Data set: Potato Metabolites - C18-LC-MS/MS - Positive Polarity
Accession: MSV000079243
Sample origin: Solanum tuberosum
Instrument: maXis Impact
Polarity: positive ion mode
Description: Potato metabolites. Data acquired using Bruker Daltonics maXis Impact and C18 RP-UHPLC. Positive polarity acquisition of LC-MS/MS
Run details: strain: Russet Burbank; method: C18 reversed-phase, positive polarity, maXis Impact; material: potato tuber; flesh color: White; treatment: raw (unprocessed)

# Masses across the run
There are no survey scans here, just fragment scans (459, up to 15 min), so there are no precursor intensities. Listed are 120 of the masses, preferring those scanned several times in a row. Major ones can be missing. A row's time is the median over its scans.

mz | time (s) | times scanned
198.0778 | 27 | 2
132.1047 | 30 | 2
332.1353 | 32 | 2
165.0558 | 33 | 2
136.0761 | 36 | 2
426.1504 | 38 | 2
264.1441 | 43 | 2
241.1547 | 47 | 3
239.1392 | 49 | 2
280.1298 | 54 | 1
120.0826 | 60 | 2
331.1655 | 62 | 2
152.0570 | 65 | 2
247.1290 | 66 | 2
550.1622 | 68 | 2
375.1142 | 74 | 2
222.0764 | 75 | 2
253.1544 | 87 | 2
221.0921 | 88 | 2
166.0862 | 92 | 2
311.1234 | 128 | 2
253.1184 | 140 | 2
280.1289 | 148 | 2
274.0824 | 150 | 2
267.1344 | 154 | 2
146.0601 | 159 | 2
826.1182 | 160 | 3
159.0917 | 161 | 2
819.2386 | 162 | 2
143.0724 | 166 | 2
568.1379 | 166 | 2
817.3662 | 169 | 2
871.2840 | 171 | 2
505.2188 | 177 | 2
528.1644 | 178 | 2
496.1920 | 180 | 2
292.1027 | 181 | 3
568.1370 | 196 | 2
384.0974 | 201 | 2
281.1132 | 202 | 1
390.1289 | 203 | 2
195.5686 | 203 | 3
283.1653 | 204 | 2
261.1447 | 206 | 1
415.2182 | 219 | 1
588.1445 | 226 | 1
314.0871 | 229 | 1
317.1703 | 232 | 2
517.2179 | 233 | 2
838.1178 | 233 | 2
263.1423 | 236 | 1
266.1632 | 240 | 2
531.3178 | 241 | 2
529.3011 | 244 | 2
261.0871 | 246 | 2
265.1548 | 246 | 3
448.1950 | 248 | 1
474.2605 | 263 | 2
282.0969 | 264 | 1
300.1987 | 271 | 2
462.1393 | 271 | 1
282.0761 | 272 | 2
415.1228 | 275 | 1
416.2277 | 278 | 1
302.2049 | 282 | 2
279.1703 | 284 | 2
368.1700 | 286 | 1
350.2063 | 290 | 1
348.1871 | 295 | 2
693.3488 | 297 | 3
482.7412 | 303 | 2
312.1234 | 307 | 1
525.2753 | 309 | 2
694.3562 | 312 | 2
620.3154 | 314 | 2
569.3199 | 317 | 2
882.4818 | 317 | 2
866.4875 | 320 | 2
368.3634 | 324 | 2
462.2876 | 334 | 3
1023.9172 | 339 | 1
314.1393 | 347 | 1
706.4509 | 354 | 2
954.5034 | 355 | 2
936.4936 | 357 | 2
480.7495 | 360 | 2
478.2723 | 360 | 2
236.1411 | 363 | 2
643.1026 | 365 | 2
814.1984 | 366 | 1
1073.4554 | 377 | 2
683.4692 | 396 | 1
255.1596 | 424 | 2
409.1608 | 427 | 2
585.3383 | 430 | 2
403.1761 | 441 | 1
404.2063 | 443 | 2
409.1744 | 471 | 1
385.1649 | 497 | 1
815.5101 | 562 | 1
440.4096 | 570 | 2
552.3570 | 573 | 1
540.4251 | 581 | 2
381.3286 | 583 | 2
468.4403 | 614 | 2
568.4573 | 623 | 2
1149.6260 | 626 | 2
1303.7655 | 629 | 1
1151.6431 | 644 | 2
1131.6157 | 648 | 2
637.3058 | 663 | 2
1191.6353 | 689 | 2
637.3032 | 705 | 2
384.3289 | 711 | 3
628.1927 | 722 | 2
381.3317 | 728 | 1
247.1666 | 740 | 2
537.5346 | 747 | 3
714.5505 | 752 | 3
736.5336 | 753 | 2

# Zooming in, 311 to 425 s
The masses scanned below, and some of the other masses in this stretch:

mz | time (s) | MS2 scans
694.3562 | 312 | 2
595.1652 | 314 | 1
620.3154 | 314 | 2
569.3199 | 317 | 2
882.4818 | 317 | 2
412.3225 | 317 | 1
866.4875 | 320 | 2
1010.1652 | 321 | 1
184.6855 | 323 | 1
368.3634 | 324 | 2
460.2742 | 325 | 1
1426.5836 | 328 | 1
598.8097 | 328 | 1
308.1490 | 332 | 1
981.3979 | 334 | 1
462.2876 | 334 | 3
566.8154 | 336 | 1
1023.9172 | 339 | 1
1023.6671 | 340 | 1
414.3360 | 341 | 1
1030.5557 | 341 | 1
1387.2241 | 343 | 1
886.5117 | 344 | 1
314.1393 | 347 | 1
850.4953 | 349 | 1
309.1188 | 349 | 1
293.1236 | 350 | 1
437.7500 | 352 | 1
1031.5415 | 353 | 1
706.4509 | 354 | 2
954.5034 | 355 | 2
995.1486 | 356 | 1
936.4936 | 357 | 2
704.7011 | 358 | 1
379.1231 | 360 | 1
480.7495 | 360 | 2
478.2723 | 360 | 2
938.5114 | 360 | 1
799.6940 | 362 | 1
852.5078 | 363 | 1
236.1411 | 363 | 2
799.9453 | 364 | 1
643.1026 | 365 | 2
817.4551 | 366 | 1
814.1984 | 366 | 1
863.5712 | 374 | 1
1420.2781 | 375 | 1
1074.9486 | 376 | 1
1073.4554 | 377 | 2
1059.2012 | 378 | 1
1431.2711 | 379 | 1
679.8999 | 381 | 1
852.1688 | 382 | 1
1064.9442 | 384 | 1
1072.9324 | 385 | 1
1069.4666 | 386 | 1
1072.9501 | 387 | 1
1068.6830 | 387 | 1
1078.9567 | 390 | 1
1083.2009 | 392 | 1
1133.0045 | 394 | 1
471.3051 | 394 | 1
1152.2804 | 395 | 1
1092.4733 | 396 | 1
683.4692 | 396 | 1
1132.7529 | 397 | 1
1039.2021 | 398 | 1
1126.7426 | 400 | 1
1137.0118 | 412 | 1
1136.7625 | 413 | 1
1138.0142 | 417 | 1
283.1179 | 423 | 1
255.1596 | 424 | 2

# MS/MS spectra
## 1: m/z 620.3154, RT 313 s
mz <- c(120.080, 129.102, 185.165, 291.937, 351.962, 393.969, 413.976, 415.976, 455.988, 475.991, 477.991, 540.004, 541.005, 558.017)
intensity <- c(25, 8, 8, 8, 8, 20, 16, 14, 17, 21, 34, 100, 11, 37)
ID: Low-mass fragments fit 120.080 C8H10N+.

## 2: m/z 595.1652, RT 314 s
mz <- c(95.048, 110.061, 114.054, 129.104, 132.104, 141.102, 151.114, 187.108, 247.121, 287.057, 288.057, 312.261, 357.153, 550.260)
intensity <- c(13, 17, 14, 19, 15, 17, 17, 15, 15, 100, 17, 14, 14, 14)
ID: Tentative composition C27H31O15+. A better scan would help confirm this. Much of the strong signal is not assigned to this ion.

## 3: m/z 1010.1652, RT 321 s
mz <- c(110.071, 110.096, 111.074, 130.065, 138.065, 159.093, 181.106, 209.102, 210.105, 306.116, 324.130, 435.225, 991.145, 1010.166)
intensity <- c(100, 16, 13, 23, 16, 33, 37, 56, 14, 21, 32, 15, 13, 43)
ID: Low-mass fragments fit 130.065 C9H8N+, 110.096 C7H12N+, 110.071 C5H8N3+.

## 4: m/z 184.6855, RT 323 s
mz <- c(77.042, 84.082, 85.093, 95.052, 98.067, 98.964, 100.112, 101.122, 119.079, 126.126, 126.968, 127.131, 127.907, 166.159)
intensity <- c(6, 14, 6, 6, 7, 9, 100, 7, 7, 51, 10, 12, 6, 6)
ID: No annotation.

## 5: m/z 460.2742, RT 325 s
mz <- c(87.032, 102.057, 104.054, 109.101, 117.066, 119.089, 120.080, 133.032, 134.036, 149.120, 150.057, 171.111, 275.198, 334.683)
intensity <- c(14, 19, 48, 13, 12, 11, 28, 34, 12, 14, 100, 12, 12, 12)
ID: Tentative composition C23H42NO6S+. (p = 0.59).
Fragment ions: 150.057 C5H12NO2S+; 149.120 C10H15N+•; 133.032 C5H9O2S+; 120.080 C8H10N+; 119.089 C6H15S+; 109.101 C8H13+

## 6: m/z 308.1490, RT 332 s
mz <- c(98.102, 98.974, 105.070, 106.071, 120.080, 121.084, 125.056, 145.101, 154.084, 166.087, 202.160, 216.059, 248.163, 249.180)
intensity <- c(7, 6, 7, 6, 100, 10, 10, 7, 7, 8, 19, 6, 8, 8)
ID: Likely formula C16H21NO5 ([M+H]+, ion C16H22NO5+). (p = 0.77).
Fragment ions: 202.160 C14H20N+; 166.087 C9H12NO2+; 145.101 C11H13+; 120.080 C8H10N+; 105.070 C8H9+
Ranked candidates for C16H21NO5 [M+H]+: 7-[[(1S)-1-carboxy-2-phenylethyl]amino]-7-oxoheptanoic acid, O=C(O)CCCCCC(=O)NC(Cc1ccccc1)C(=O)O (in silico): 12%; COC(=O)CCCCC(=O)NC(Cc1ccccc1)C(=O)O (in silico): 4%; none of these: 84%

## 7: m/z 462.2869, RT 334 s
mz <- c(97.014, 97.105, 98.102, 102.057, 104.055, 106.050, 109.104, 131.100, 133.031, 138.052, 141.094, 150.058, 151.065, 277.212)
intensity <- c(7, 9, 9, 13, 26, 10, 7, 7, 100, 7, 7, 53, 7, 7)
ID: Tentative composition C23H44NO6S+. A better scan would help confirm this. (p = 0.70).
Fragment ions: 150.058 C5H12NO2S+; 133.031 C5H9O2S+; 106.050 C3H8NO3+

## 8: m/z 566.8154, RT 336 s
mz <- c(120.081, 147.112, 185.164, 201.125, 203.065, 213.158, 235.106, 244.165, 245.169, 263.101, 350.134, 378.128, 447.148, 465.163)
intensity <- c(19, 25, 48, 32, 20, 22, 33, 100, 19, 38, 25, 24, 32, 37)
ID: Low-mass fragments fit 147.112 C6H15N2O2+, 120.081 C8H10N+.

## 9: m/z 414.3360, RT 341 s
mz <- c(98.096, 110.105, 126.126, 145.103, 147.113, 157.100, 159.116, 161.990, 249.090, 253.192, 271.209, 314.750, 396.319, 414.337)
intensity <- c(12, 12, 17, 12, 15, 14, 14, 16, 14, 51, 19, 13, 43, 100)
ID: Composition C27H44NO2+; not identified further. Much of the strong signal is not assigned to this ion.

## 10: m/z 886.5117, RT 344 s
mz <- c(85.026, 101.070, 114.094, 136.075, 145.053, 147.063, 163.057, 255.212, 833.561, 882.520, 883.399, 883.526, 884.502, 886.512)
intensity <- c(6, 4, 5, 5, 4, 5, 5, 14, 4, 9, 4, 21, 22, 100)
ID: Low-mass fragments fit 101.070 C4H9N2O+.

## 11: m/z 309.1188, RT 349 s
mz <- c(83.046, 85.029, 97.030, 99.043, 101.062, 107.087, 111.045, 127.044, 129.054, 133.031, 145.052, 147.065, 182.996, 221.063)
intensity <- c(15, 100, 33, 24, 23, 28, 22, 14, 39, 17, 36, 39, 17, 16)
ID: Composition C12H21O9+; not identified further. Much of the strong signal is not assigned to this ion.

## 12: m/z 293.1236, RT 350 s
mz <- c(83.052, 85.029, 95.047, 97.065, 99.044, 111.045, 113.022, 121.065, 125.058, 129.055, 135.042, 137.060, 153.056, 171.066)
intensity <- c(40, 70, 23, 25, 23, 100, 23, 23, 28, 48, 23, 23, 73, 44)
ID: Tentative composition C12H21O8+. A better scan would help confirm this.

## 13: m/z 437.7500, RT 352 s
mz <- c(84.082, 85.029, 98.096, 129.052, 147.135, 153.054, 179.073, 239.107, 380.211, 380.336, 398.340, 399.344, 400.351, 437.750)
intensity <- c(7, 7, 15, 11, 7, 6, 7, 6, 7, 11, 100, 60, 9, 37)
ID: Low-mass fragments fit 98.096 C6H12N+, 85.029 C4H5O2+.

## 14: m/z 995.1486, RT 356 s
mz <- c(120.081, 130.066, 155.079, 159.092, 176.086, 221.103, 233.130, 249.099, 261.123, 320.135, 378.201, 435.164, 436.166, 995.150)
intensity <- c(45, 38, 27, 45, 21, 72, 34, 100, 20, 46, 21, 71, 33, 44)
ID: Low-mass fragments fit 120.081 C8H10N+.

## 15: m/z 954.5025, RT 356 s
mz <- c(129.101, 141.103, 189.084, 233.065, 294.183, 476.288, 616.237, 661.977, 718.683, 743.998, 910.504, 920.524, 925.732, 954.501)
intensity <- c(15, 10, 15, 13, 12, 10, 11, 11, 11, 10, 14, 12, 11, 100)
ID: Composition C48H76NO18+; not identified further. A better scan would help confirm this.

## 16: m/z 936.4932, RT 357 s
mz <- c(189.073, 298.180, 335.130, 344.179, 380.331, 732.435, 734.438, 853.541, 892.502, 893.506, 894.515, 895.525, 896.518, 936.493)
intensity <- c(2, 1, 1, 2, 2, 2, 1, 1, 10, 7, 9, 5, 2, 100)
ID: Tentative composition C48H74NO17+. Another ion of the same compound would help confirm this. (p = 0.71).
Fragment ions: 936.493 C48H74NO17+ (precursor); 892.502 C47H74NO15+ (loss of CO2); 734.438 C44H62O9+•; 380.331 C27H42N+; 344.179 C24H24O2+•; 335.130 C24H17NO+•; 298.180 C19H24NO2+

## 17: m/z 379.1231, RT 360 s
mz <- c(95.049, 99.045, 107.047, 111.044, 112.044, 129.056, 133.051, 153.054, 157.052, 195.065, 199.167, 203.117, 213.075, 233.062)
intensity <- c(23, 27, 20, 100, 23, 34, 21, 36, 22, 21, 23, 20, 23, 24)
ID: Tentative composition C15H23O11+.

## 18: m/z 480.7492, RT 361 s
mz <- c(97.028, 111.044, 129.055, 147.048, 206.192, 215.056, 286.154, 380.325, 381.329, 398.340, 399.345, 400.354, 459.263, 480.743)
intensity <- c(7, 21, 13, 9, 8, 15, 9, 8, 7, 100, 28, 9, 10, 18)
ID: Low-mass fragments fit 129.055 C6H9O3+.

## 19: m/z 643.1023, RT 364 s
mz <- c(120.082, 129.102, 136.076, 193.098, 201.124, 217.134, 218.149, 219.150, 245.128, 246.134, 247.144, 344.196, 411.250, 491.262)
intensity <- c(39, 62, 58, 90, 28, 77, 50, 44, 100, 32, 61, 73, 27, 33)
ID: Low-mass fragments fit 136.076 C8H10NO+.

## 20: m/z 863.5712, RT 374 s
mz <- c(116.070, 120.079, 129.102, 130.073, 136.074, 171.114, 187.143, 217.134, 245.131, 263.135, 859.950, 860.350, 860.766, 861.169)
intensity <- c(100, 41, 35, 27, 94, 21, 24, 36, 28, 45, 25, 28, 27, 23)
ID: Low-mass fragments fit 116.070 C5H10NO2+.

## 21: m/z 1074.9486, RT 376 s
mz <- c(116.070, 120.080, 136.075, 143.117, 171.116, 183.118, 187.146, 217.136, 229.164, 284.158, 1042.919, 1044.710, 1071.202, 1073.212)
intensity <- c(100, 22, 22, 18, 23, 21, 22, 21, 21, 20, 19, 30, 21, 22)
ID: Precursor loses CH4O to 1042.919. Low-mass fragments fit 171.116 C13H15+, 116.070 C5H10NO2+.

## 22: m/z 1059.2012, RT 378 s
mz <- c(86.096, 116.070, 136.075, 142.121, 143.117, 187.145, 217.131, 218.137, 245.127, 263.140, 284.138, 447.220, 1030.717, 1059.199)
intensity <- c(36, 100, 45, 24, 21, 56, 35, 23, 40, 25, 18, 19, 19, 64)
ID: Low-mass fragments fit 116.070 C5H10NO2+, 86.096 C5H12N+.

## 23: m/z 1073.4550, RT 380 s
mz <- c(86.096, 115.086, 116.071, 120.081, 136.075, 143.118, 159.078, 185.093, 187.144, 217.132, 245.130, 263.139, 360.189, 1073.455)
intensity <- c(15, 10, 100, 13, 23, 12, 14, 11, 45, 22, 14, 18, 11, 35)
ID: Low-mass fragments fit 143.118 C7H15N2O+, 120.081 C8H10N+, 116.071 C5H10NO2+, 115.086 C5H11N2O+, 86.096 C5H12N+.

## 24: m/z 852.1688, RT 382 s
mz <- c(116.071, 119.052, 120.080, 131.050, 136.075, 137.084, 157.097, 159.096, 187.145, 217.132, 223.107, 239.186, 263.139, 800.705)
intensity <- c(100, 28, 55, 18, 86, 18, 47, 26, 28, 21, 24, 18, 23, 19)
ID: Low-mass fragments fit 120.080 C8H10N+, 116.071 C5H10NO2+.

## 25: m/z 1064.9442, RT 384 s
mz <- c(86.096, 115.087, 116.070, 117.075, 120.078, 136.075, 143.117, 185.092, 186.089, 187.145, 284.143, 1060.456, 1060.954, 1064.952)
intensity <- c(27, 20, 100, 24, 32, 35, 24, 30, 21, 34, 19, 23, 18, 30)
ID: Low-mass fragments fit 116.070 C5H10NO2+, 115.087 C5H11N2O+, 86.096 C5H12N+.

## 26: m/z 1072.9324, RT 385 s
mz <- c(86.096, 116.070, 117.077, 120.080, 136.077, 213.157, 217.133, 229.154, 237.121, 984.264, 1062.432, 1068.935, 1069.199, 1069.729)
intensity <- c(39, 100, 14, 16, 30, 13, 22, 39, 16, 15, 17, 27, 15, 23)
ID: Low-mass fragments fit 116.070 C5H10NO2+, 86.096 C5H12N+.

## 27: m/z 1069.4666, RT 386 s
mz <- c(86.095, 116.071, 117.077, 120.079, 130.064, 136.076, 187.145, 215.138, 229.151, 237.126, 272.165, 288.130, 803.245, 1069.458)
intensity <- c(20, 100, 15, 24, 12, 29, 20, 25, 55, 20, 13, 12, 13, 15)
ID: Low-mass fragments fit 136.076 C8H10NO+, 130.064 C9H8N+, 116.071 C5H10NO2+.

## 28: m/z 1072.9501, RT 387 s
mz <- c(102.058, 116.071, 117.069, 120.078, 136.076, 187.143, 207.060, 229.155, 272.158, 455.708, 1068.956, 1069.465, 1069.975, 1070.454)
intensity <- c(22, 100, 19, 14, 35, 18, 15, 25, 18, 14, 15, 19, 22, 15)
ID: Low-mass fragments fit 136.076 C8H10NO+, 116.071 C5H10NO2+.

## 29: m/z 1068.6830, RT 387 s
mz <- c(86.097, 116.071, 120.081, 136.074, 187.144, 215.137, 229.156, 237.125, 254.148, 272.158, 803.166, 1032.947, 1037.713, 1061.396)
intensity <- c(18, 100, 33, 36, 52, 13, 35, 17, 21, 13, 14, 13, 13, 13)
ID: Low-mass fragments fit 120.081 C8H10N+, 116.071 C5H10NO2+, 86.097 C5H12N+.

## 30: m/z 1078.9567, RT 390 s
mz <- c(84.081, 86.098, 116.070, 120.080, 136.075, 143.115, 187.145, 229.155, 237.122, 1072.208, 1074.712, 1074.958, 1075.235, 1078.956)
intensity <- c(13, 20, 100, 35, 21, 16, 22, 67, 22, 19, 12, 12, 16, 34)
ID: Low-mass fragments fit 120.080 C8H10N+, 116.070 C5H10NO2+, 84.081 C5H10N+.

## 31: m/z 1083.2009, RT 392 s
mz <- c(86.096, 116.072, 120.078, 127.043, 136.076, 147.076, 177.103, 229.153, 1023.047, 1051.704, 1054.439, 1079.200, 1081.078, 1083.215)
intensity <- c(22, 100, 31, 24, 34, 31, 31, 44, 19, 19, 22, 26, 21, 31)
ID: Low-mass fragments fit 147.076 C5H11N2O3+, 136.076 C8H10NO+, 116.072 C5H10NO2+, 86.096 C5H12N+.

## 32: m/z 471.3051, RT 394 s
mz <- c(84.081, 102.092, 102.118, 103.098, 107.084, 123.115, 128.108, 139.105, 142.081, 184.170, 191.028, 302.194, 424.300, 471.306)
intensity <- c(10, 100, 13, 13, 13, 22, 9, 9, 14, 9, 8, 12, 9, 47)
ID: Tentative composition C24H43N2O7+. A better scan would help confirm this. (p = 0.51).
Fragment ions: 471.306 C24H43N2O7+ (precursor); 302.194 C15H28NO5+; 184.170 C11H22NO+; 128.108 C7H14NO+; 102.092 C5H12NO+; 84.081 C5H10N+

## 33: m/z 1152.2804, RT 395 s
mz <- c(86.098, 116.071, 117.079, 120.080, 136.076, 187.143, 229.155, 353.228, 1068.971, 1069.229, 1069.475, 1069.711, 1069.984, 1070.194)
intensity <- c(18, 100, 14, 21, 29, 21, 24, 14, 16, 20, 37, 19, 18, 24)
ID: Low-mass fragments fit 120.080 C8H10N+, 116.071 C5H10NO2+.

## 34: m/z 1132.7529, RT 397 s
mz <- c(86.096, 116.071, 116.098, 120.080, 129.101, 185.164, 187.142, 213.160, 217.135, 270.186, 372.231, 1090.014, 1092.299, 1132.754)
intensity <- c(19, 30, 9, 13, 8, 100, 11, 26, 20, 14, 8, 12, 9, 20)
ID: Low-mass fragments fit 116.071 C5H10NO2+, 86.096 C5H12N+.

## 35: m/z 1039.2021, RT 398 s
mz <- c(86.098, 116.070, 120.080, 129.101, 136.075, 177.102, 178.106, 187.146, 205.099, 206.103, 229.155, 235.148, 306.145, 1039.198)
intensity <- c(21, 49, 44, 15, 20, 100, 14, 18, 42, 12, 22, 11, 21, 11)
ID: Low-mass fragments fit 120.080 C8H10N+, 116.070 C5H10NO2+.

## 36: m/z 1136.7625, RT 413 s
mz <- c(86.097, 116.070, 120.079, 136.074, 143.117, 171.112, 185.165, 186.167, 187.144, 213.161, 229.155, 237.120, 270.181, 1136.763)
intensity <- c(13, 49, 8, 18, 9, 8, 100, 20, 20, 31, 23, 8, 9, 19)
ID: Low-mass fragments fit 116.070 C5H10NO2+, 86.097 C5H12N+.

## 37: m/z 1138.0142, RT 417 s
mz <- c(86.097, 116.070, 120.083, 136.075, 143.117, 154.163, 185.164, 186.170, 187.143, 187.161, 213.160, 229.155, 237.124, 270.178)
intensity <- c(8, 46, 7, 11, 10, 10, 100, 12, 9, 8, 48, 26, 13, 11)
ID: Low-mass fragments fit 116.070 C5H10NO2+, 86.097 C5H12N+.

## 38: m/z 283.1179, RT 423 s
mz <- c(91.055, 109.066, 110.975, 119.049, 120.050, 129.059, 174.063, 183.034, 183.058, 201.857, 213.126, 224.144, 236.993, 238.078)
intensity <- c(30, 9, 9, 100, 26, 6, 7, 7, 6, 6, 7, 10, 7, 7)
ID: Likely formula C14H18O6 ([M+H]+, ion C14H19O6+). (p = 0.78).
Fragment ions: 119.049 C8H7O+

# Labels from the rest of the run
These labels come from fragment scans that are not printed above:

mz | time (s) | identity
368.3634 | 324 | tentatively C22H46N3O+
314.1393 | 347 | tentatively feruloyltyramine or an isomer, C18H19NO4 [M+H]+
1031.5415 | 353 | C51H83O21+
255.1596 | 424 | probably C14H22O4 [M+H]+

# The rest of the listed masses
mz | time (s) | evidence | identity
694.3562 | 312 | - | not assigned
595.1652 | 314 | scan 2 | tentatively C27H31O15+ (the spectrum may be mixed)
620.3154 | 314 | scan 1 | not assigned
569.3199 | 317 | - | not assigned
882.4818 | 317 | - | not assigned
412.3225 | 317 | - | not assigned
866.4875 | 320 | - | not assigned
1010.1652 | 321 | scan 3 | not assigned
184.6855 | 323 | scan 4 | not assigned
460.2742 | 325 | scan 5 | tentatively C23H42NO6S+
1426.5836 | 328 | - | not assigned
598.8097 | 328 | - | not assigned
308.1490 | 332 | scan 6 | probably C16H21NO5 [M+H]+
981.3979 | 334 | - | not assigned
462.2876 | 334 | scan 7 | tentatively C23H44NO6S+
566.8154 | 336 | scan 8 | not assigned
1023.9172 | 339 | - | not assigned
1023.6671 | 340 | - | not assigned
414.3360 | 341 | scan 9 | probably C27H44NO2+ (the spectrum may be mixed)
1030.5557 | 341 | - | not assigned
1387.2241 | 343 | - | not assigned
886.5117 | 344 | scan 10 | not assigned
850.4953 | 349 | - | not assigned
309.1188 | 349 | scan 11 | probably C12H21O9+ (the spectrum may be mixed)
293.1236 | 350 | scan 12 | tentatively C12H21O8+
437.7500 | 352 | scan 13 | not assigned
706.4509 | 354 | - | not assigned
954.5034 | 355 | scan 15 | probably C48H76NO18+
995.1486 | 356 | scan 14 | not assigned
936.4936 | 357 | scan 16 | tentatively C48H74NO17+
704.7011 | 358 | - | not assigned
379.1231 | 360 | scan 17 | tentatively C15H23O11+
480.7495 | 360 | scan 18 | not assigned
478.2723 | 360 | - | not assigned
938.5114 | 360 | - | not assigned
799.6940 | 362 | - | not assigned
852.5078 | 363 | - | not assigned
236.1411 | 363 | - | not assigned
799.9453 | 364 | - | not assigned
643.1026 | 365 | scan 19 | not assigned
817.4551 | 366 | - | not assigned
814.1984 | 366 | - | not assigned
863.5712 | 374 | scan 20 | not assigned
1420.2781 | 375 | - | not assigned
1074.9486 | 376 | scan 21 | not assigned
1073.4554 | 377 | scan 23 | not assigned
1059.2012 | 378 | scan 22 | not assigned
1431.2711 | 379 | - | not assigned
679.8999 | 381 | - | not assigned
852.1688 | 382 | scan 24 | not assigned
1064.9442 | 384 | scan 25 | not assigned
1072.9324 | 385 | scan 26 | not assigned
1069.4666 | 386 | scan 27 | not assigned
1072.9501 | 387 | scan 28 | not assigned
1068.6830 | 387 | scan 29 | not assigned
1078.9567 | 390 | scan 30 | not assigned
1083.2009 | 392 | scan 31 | not assigned
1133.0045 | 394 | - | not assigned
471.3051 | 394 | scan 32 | tentatively C24H43N2O7+
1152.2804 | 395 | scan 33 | not assigned
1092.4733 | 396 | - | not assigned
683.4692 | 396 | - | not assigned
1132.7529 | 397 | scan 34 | not assigned
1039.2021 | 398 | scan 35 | not assigned
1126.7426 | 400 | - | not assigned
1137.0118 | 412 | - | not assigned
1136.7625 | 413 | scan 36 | not assigned
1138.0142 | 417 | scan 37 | not assigned
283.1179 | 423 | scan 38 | probably C14H18O6 [M+H]+